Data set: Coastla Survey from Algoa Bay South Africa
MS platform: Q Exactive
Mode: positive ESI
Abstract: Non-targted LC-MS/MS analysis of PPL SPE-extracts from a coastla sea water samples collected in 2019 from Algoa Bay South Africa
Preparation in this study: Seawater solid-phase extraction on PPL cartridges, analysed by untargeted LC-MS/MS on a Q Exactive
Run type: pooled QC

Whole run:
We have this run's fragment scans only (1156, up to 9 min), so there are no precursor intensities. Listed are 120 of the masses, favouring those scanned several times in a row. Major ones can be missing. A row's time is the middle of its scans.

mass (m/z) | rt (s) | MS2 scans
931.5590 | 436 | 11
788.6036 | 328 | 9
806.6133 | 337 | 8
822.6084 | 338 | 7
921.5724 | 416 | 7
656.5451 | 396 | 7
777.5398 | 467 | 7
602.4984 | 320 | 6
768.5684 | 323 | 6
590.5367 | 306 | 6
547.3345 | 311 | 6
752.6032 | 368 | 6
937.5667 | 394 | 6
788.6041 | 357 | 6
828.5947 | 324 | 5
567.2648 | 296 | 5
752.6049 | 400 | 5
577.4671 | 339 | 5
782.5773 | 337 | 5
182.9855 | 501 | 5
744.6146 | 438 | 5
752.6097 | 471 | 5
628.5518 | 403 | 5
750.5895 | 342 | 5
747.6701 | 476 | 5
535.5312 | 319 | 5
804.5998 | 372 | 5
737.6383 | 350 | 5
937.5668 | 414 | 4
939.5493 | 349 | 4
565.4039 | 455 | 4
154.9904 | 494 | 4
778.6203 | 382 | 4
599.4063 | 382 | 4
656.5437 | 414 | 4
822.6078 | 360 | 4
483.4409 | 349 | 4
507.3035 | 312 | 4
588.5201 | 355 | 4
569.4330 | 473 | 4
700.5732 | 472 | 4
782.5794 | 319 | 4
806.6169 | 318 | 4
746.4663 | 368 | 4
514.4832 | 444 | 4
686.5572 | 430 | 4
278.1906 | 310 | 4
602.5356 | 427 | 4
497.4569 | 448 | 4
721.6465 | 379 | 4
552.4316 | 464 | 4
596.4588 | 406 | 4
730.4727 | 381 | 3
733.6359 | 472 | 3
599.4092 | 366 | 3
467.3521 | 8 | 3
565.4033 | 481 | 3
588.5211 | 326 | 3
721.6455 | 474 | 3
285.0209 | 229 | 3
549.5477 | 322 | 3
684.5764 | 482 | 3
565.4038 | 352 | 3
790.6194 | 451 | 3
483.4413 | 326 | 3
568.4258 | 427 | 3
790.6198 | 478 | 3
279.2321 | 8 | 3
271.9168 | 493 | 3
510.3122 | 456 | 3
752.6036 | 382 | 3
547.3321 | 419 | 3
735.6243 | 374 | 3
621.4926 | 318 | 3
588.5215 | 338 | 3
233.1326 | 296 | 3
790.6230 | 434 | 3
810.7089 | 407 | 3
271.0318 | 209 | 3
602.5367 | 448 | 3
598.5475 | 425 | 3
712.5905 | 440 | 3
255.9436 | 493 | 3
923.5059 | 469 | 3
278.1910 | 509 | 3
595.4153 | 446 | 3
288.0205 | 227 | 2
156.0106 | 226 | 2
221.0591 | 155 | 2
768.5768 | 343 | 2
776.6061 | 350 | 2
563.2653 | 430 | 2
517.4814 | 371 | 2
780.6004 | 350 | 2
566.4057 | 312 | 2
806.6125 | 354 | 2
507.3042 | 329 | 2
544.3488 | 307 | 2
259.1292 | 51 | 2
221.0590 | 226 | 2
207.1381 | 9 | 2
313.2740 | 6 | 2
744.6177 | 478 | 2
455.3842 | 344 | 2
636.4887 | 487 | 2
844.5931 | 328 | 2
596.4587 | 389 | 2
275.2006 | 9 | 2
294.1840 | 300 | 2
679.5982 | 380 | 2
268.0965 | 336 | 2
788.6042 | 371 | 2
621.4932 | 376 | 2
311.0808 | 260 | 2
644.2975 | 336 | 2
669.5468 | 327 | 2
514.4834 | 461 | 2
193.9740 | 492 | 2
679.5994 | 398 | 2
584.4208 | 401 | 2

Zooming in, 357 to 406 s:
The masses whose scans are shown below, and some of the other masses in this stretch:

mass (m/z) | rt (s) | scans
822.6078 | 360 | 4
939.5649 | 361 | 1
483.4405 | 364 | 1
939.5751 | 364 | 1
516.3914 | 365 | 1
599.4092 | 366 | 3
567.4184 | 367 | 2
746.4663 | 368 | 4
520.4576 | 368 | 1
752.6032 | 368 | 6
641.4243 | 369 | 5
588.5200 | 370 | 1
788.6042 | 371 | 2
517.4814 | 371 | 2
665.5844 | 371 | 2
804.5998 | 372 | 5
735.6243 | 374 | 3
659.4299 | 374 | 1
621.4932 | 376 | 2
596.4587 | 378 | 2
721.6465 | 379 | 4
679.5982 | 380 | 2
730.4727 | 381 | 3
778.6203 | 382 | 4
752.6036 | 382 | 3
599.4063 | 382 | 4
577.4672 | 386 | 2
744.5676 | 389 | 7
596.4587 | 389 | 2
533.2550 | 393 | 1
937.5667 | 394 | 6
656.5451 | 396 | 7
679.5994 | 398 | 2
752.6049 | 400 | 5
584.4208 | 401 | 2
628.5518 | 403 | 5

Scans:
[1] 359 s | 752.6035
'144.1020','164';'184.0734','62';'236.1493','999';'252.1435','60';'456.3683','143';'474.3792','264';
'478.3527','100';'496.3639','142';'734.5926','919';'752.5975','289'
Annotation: Tentative composition C44H82NO8+. Confidence 0.73.
Fragment ions: 144.1020: C7H14NO2+; 236.1493: C10H22NO5+; 252.1435: C10H22NO6+; 456.3683: C26H50NO5+; 474.3792: C26H52NO6+; 478.3527: C28H48NO5+; 496.3639: C28H50NO6+; 734.5926: C44H80NO7+; 752.5975: C44H82NO8+ precursor

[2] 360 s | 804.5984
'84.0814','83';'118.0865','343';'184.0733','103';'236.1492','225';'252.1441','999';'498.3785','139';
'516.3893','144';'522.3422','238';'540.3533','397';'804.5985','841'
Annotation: Fragments with one fitting formula: 118.0865 C5H12NO2+, 84.0814 C5H10N+.

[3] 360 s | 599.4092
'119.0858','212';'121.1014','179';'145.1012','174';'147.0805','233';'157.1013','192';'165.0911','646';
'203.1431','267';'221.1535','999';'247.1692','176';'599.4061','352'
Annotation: Tentative composition C40H55O4+. Confidence 0.81.
Fragment ions: 119.0858: C9H11+; 121.1014: C9H13+; 145.1012: C11H13+; 147.0805: C10H11O+; 157.1013: C12H13+; 165.0911: C10H13O2+; 203.1431: C14H19O+; 221.1535: C14H21O2+; 247.1692: C16H23O2+; 599.4061: C40H55O4+ precursor

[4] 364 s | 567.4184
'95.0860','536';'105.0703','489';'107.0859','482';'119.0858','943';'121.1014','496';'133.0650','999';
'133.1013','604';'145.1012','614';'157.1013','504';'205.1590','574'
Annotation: Likely formula C40H54O2 ([M+H]+, ion C40H55O2+). Confidence 0.92.
Fragment ions: 95.0860: C7H11+; 105.0703: C8H9+; 107.0859: C8H11+; 119.0858: C9H11+; 121.1014: C9H13+; 133.0650: C9H9O+; 133.1013: C10H13+; 145.1012: C11H13+; 157.1013: C12H13+; 205.1590: C14H21O+
Structure candidates for C40H54O2 [M+H]+, most likely first: 3'-Hydroxyechinenone, CC(C=CC=C(C)C=CC1=C(C)CC(O)CC1(C)C)=CC=CC=C(C)C=CC=C(C)C=CC1=C(C)C(=O)CCC1(C)C 17%; 4'-hydroxyechinenone, CC(C=CC=C(C)C=CC1=C(C)C(=O)CCC1(C)C)=CC=CC=C(C)C=CC=C(C)C=CC1=C(C)C(O)CCC1(C)C 10%; CC(C=CC=C(C)C=CC1=C(C)C(=O)CCC1(C)C)=CC=CC=C(C)C=CC=C(C)C=CC1=C(C)CCC(O)C1(C)C 4%; something else 69%

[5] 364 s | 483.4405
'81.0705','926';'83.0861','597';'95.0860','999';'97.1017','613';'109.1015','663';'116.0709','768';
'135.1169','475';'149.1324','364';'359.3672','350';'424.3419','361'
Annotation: Likely formula C30H58O4 ([M+H]+, ion C30H59O4+). Confidence 0.86. Likely class: Glycerolipids.
Fragment ions: 81.0705: C6H9+; 83.0861: C6H11+; 95.0860: C7H11+; 97.1017: C7H13+; 109.1015: C8H13+; 135.1169: C10H15+; 149.1324: C11H17+

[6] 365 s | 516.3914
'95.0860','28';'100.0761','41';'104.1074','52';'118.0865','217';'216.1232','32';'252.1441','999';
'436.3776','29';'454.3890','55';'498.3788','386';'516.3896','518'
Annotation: [M+H]+ of C28H53NO7; a weak lead is LDGCC 18:1, CCCCCCCCC=CCCCCCCCC(=O)OCC(O)COC(OCC[N+](C)(C)C)C(=O)[O-] or something close to it. Confidence 0.70.
Fragment ions: 100.0761: C5H10NO+; 104.1074: C5H14NO+; 118.0865: C5H12NO2+; 252.1441: C10H22NO6+; 454.3890: C27H52NO4+; 498.3788: C28H52NO6+; 516.3896: C28H54NO7+ precursor
Structure candidates for C28H53NO7 [M+H]+, most likely first: LDGCC 18:1, CCCCCCCCC=CCCCCCCCC(=O)OCC(O)COC(OCC[N+](C)(C)C)C(=O)[O-] 14%; something else 86%

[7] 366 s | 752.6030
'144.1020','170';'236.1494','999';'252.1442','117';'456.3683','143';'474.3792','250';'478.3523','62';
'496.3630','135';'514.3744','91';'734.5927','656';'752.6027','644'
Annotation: Tentative composition C44H82NO8+. Confidence 0.73.
Fragment ions: 144.1020: C7H14NO2+; 236.1494: C10H22NO5+; 252.1442: C10H22NO6+; 456.3683: C26H50NO5+; 474.3792: C26H52NO6+; 478.3523: C28H48NO5+; 496.3630: C28H50NO6+; 514.3744: C28H52NO7+; 734.5927: C44H80NO7+; 752.6027: C44H82NO8+ precursor

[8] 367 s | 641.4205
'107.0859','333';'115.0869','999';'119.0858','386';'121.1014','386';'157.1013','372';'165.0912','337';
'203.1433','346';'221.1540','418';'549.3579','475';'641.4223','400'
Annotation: Composition C42H57O5+; not identified further. Confidence 0.95.
Fragment ions: 107.0859: C8H11+; 119.0858: C9H11+; 121.1014: C9H13+; 157.1013: C12H13+; 165.0912: C10H13O2+; 203.1433: C14H19O+; 221.1540: C14H21O2+; 549.3579: C35H49O5+; 641.4223: C42H57O5+ precursor
Structure candidates for C42H58O6 [M+H-H2O]+, most likely first: Fucoxanthin, CC(=O)OC1CC(C)(C)C(=C=CC(C)=CC=CC(C)=CC=CC=C(C)C=CC=C(C)C(=O)CC23OC2(C)CC(O)CC3(C)C)C(C)(O)C1 23%; something else 77%

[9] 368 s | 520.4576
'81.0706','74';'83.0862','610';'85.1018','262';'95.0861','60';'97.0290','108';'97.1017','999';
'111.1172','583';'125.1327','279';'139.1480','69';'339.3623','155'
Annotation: Likely formula C29H58O6 ([M+NH4]+, ion C29H62NO6+). Confidence 0.92.
Fragment ions: 81.0706: C6H9+; 83.0862: C6H11+; 85.1018: C6H13+; 95.0861: C7H11+; 97.0290: C5H5O2+; 97.1017: C7H13+; 111.1172: C8H15+; 125.1327: C9H17+; 139.1480: C10H19+; 339.3623: C23H47O+

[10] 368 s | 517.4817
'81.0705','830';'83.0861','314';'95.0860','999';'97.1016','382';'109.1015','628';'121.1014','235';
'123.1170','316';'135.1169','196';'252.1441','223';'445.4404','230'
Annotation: Likely formula C31H64O5 ([M+H]+, ion C31H65O5+). Confidence 0.97. Likely class: Fatty Acyls.
Fragment ions: 81.0705: C6H9+; 83.0861: C6H11+; 95.0860: C7H11+; 97.1016: C7H13+; 109.1015: C8H13+; 121.1014: C9H13+; 123.1170: C9H15+; 135.1169: C10H15+; 445.4404: C31H57O+

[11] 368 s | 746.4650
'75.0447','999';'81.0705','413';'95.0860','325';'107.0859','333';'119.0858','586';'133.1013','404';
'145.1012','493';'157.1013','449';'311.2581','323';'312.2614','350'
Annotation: Fragments with one fitting formula: 157.1013 C12H13+, 145.1012 C11H13+, 133.1013 C10H13+, 119.0858 C9H11+, 107.0859 C8H11+, 95.0860 C7H11+, 81.0705 C6H9+, 75.0447 C3H7O2+.

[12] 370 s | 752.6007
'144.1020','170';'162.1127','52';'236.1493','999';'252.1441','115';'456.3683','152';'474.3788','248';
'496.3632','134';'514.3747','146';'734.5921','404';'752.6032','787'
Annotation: Tentative composition C44H82NO8+. Confidence 0.73.
Fragment ions: 144.1020: C7H14NO2+; 162.1127: C7H16NO3+; 236.1493: C10H22NO5+; 252.1441: C10H22NO6+; 456.3683: C26H50NO5+; 474.3788: C26H52NO6+; 496.3632: C28H50NO6+; 514.3747: C28H52NO7+; 734.5921: C44H80NO7+; 752.6032: C44H82NO8+ precursor

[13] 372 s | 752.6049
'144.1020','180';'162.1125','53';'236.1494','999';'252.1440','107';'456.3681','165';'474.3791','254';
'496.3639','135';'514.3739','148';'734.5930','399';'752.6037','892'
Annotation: Tentative composition C44H82NO8+. Confidence 0.73.
Fragment ions: 144.1020: C7H14NO2+; 162.1125: C7H16NO3+; 236.1494: C10H22NO5+; 252.1440: C10H22NO6+; 456.3681: C26H50NO5+; 474.3791: C26H52NO6+; 496.3639: C28H50NO6+; 514.3739: C28H52NO7+; 734.5930: C44H80NO7+; 752.6037: C44H82NO8+ precursor

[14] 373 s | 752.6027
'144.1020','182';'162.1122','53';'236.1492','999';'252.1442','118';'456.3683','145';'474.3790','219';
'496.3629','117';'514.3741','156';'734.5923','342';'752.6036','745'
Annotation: Tentative composition C44H82NO8+. Confidence 0.73.
Fragment ions: 144.1020: C7H14NO2+; 162.1122: C7H16NO3+; 236.1492: C10H22NO5+; 252.1442: C10H22NO6+; 456.3683: C26H50NO5+; 474.3790: C26H52NO6+; 496.3629: C28H50NO6+; 514.3741: C28H52NO7+; 734.5923: C44H80NO7+; 752.6036: C44H82NO8+ precursor

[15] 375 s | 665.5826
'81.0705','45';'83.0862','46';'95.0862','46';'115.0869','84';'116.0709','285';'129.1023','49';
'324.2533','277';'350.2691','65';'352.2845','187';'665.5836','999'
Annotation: Tentative composition C40H77N2O5+. Confidence 0.58.
Fragment ions: 81.0705: C6H9+; 83.0862: C6H11+; 95.0862: C7H11+; 115.0869: C5H11N2O+; 116.0709: C5H10NO2+; 129.1023: C6H13N2O+; 324.2533: C19H34NO3+; 350.2691: C21H36NO3+; 352.2845: C21H38NO3+; 665.5836: C40H77N2O5+ precursor
Structure candidates for C40H76N2O5 [M+H]+, most likely first: CCCCCCC=CCCCCCCCC(=O)OC(CCCCCCCCCC)CCCCCCCC(=O)NC(CCCN)C(=O)O 15%; CCCCCCCCCCCCCC(CC(=O)NC(CCCN)C(=O)O)OC(=O)CCCCCCCCCC1CC1CCCCCC 8%; CCCCCCCCCC=CCCCCCCCC(=O)OC(CCCCCCCC)CCCCCCC(=O)NC(CCCN)C(=O)O 6%; something else 71%

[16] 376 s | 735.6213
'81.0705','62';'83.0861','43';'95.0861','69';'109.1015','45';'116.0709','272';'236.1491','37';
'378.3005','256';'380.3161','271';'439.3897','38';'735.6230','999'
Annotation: Fragments with one fitting formula: 116.0709 C5H10NO2+, 109.1015 C8H13+, 95.0861 C7H11+, 83.0861 C6H11+, 81.0705 C6H9+.

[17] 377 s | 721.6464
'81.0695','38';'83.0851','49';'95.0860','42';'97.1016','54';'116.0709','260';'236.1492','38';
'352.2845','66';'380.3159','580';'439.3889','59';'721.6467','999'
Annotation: Tentative formulas, best first: C44H85N2O5+ 0.27. Fragments with one fitting formula: 116.0709 C5H10NO2+, 97.1016 C7H13+, 95.0860 C7H11+, 83.0851 C6H11+, 81.0695 C6H9+.

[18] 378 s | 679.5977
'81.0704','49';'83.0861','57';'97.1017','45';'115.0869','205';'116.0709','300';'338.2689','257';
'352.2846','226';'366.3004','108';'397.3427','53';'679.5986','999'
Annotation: Tentative composition C41H79N2O5+. Confidence 0.59.
Fragment ions: 81.0704: C6H9+; 83.0861: C6H11+; 97.1017: C7H13+; 115.0869: C5H11N2O+; 116.0709: C5H10NO2+; 338.2689: C20H36NO3+; 352.2846: C21H38NO3+; 366.3004: C22H40NO3+; 397.3427: C23H45N2O3+; 679.5986: C41H79N2O5+ precursor
Structure candidates for C41H78N2O5 [M+H]+, most likely first: CCCCCCCCC=CCCCCCCCC(=O)OC(CCCCCCCCC)CCCCCCCC(=O)NC(CCCN)C(=O)O 13%; CCCCCCCCC=CCCCCCCCC(=O)OC(CCCCCCCCCCCCCCC)CC(=O)NC(CCCN)C(=O)O (in silico) 4%; something else 83%

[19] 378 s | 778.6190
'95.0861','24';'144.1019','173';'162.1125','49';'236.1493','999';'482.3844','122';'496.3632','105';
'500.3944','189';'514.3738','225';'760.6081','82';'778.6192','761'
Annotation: Tentative composition C46H84NO8+.
Fragment ions: 144.1019: C7H14NO2+; 162.1125: C7H16NO3+; 236.1493: C10H22NO5+; 482.3844: C28H52NO5+; 496.3632: C28H50NO6+; 500.3944: C28H54NO6+; 514.3738: C28H52NO7+; 760.6081: C46H82NO7+; 778.6192: C46H84NO8+ precursor

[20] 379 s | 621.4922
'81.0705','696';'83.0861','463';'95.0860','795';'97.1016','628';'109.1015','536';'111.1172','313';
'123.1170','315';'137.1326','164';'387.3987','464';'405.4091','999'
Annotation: Composition C34H69O9+; not identified further. Confidence 0.99.
Fragment ions: 81.0705: C6H9+; 83.0861: C6H11+; 95.0860: C7H11+; 97.1016: C7H13+; 109.1015: C8H13+; 111.1172: C8H15+; 123.1170: C9H15+; 137.1326: C10H17+

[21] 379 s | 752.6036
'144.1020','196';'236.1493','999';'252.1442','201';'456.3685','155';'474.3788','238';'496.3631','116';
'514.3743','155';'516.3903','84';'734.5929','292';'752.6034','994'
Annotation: Tentative composition C44H82NO8+. Confidence 0.73.
Fragment ions: 144.1020: C7H14NO2+; 236.1493: C10H22NO5+; 252.1442: C10H22NO6+; 456.3685: C26H50NO5+; 474.3788: C26H52NO6+; 496.3631: C28H50NO6+; 514.3743: C28H52NO7+; 516.3903: C28H54NO7+; 734.5929: C44H80NO7+; 752.6034: C44H82NO8+ precursor

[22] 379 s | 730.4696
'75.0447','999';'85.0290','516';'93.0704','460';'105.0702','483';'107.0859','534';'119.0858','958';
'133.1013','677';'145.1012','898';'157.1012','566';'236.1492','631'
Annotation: Tentative formulas, best first: C45H64NO7+ 0.12. Fragments with one fitting formula: 157.1012 C12H13+, 145.1012 C11H13+, 133.1013 C10H13+, 119.0858 C9H11+, 107.0859 C8H11+, 105.0702 C8H9+, 93.0704 C7H9+, 85.0290 C4H5O2+, 75.0447 C3H7O2+.

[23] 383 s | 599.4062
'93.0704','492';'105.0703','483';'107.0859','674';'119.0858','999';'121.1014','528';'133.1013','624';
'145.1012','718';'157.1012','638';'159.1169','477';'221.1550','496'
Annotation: Composition C40H55O4+; not identified further. Confidence 0.99. Likely class: Prenol lipids.
Fragment ions: 93.0704: C7H9+; 105.0703: C8H9+; 107.0859: C8H11+; 119.0858: C9H11+; 121.1014: C9H13+; 133.1013: C10H13+; 145.1012: C11H13+; 157.1012: C12H13+; 159.1169: C12H15+

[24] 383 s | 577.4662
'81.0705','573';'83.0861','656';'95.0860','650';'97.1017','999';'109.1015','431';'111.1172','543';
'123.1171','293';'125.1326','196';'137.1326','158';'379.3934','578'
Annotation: [M+H]+ of C32H64O8: CC(O)CCCCCCCCCCCCCCCCCCCCCC(O)CCOC1OC(CO)C(O)C(O)C1O, or an isomer much like it. Confidence 0.90. Likely class: Fatty Acyls.
Fragment ions: 81.0705: C6H9+; 83.0861: C6H11+; 95.0860: C7H11+; 97.1017: C7H13+; 109.1015: C8H13+; 111.1172: C8H15+; 123.1171: C9H15+; 125.1326: C9H17+; 137.1326: C10H17+; 379.3934: C26H51O+
Structure candidates for C32H64O8 [M+H]+, most likely first: CC(O)CCCCCCCCCCCCCCCCCCCCCC(O)CCOC1OC(CO)C(O)C(O)C1O 39%; something else 61%

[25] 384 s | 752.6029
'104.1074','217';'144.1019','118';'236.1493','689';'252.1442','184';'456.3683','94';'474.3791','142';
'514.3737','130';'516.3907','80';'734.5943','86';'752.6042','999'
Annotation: Tentative composition C44H82NO8+. Confidence 0.73.
Fragment ions: 104.1074: C5H14NO+; 144.1019: C7H14NO2+; 236.1493: C10H22NO5+; 252.1442: C10H22NO6+; 456.3683: C26H50NO5+; 474.3791: C26H52NO6+; 514.3737: C28H52NO7+; 516.3907: C28H54NO7+; 734.5943: C44H80NO7+; 752.6042: C44H82NO8+ precursor

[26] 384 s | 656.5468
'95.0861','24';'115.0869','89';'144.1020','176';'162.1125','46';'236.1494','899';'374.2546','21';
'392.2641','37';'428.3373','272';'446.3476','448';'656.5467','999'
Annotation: Fragments are those of a DGTS or DGTA betaine lipid. Mass fits DGTS 28:0, C38H73NO7, as [M+H]+.
Fragment ions: 144.1020: C7H14NO2+; 162.1125: C7H16NO3+; 236.1494: C10H22NO5+; 392.2641: C19H38NO7+; 428.3373: C24H46NO5+; 446.3476: C24H48NO6+; 656.5467: C38H74NO7+ precursor

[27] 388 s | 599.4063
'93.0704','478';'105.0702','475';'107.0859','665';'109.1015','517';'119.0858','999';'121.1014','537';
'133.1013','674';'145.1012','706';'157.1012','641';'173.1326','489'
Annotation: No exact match. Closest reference: Astaxanthin, CC(C=CC=C(C)C=CC1C(C)C(=O)C(=O)CC1(C)C)=CC=CC=C(C)C=CC=C(C)C=CC1C(C)C(=O)C(=O)CC1(C)C ([M+H]+ 597.3938), shifted by +2.0157 (+H2). Ion C40H55O4+, neutral C40H54O4. Probably two more hydrogens (a reduced form); the site is not known. Treat the relationship as a lead only.
Fragment ions: 93.0704: C7H9+; 105.0702: C8H9+; 107.0859: C8H11+; 109.1015: C8H13+; 119.0858: C9H11+; 121.1014: C9H13+; 133.1013: C10H13+; 145.1012: C11H13+; 157.1012: C12H13+; 173.1326: C13H17+

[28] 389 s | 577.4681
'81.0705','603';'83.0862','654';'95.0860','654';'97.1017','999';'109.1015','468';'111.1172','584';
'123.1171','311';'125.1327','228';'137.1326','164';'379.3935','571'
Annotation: [M+H]+ of C32H64O8: CC(O)CCCCCCCCCCCCCCCCCCCCCC(O)CCOC1OC(CO)C(O)C(O)C1O, or an isomer much like it. Confidence 0.90. Likely class: Fatty Acyls.
Fragment ions: 81.0705: C6H9+; 83.0862: C6H11+; 95.0860: C7H11+; 97.1017: C7H13+; 109.1015: C8H13+; 111.1172: C8H15+; 123.1171: C9H15+; 125.1327: C9H17+; 137.1326: C10H17+; 379.3935: C26H51O+
Structure candidates for C32H64O8 [M+H]+, most likely first: CC(O)CCCCCCCCCCCCCCCCCCCCCC(O)CCOC1OC(CO)C(O)C(O)C1O 39%; something else 61%

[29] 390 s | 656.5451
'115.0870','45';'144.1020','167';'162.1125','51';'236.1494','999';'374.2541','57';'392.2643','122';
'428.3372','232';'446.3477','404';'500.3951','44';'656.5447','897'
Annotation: Fragments are those of a DGTS or DGTA betaine lipid. Mass fits DGTS 28:0, C38H73NO7, as [M+H]+. Sum composition; the individual chains are not resolved.
Fragment ions: 144.1020: C7H14NO2+; 162.1125: C7H16NO3+; 236.1494: C10H22NO5+; 374.2541: C19H36NO6+; 392.2643: C19H38NO7+; 428.3372: C24H46NO5+; 446.3477: C24H48NO6+; 500.3951: C28H54NO6+; 656.5447: C38H74NO7+ precursor

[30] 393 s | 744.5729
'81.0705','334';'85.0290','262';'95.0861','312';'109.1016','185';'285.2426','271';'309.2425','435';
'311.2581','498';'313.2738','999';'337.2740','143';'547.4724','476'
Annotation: Fragments with one fitting formula: 109.1016 C8H13+, 95.0861 C7H11+, 85.0290 C4H5O2+, 81.0705 C6H9+.

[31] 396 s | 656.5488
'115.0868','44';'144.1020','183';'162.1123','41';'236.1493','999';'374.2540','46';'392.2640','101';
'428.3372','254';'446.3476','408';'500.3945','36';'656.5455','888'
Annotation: DGTS or DGTA betaine lipid; DGTS 28:0; C38H73NO7; [M+H]+.
Fragment ions: 144.1020: C7H14NO2+; 162.1123: C7H16NO3+; 236.1493: C10H22NO5+; 374.2540: C19H36NO6+; 392.2640: C19H38NO7+; 428.3372: C24H46NO5+; 446.3476: C24H48NO6+; 656.5455: C38H74NO7+ precursor

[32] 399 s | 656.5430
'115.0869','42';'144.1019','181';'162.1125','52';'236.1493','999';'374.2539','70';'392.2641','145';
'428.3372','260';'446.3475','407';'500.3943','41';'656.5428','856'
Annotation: Level 3: DGTS 28:0 | C38H73NO7 | [M+H]+.
Fragment ions: 144.1019: C7H14NO2+; 162.1125: C7H16NO3+; 236.1493: C10H22NO5+; 374.2539: C19H36NO6+; 392.2641: C19H38NO7+; 428.3372: C24H46NO5+; 446.3475: C24H48NO6+; 500.3943: C28H54NO6+; 656.5428: C38H74NO7+ precursor

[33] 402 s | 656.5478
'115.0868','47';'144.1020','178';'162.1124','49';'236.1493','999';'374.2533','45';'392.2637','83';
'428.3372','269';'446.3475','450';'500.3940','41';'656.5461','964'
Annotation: Fragments are those of a DGTS or DGTA betaine lipid. Mass fits DGTS 28:0, C38H73NO7, as [M+H]+.
Fragment ions: 144.1020: C7H14NO2+; 162.1124: C7H16NO3+; 236.1493: C10H22NO5+; 374.2533: C19H36NO6+; 392.2637: C19H38NO7+; 428.3372: C24H46NO5+; 446.3475: C24H48NO6+; 500.3940: C28H54NO6+; 656.5461: C38H74NO7+ precursor

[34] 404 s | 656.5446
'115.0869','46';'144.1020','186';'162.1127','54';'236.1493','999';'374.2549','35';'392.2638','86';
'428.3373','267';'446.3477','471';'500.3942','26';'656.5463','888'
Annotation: DGTS or DGTA betaine lipid; DGTS 28:0; C38H73NO7; [M+H]+.
Fragment ions: 144.1020: C7H14NO2+; 162.1127: C7H16NO3+; 236.1493: C10H22NO5+; 392.2638: C19H38NO7+; 428.3373: C24H46NO5+; 446.3477: C24H48NO6+; 656.5463: C38H74NO7+ precursor

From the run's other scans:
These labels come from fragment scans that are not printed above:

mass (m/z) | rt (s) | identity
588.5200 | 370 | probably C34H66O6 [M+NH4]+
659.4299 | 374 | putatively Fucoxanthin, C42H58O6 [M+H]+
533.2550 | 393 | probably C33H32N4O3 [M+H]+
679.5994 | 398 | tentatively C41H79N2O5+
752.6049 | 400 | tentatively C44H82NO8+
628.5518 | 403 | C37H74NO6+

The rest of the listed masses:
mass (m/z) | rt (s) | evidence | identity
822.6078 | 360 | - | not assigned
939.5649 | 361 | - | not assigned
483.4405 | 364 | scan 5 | probably C30H58O4 [M+H]+
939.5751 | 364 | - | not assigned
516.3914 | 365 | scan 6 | tentatively LDGCC 18:1 or an isomer, C28H53NO7 [M+H]+
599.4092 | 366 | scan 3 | tentatively C40H55O4+
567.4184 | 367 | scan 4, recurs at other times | probably C40H54O2 [M+H]+ (perhaps background, or a peak's tail)
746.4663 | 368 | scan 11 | not assigned
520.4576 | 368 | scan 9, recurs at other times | probably C29H58O6 [M+NH4]+ (perhaps background, or a peak's tail)
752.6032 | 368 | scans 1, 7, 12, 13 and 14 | tentatively C44H82NO8+
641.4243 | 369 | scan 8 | C42H57O5+
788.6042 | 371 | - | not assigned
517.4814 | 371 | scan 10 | probably C31H64O5 [M+H]+
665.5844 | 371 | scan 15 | tentatively C40H77N2O5+
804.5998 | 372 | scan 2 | not assigned
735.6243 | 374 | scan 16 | not assigned
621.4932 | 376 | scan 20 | C34H69O9+
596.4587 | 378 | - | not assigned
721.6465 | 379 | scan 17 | not assigned
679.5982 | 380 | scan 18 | tentatively C41H79N2O5+
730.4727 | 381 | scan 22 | not assigned
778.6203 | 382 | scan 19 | tentatively C46H84NO8+
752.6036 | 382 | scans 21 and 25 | tentatively C44H82NO8+
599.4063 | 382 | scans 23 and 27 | probably C40H54O4 [M+H]+
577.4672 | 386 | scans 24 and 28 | CC(O)CCCCCCCCCCCCCCCCCCCCCC(O)CCOC1OC(CO)C(O)C(O)C1O or an isomer, C32H64O8 [M+H]+
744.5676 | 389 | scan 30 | not assigned
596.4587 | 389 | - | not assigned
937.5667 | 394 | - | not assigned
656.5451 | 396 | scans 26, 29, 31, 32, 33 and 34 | DGTS 28:0, C38H73NO7 [M+H]+
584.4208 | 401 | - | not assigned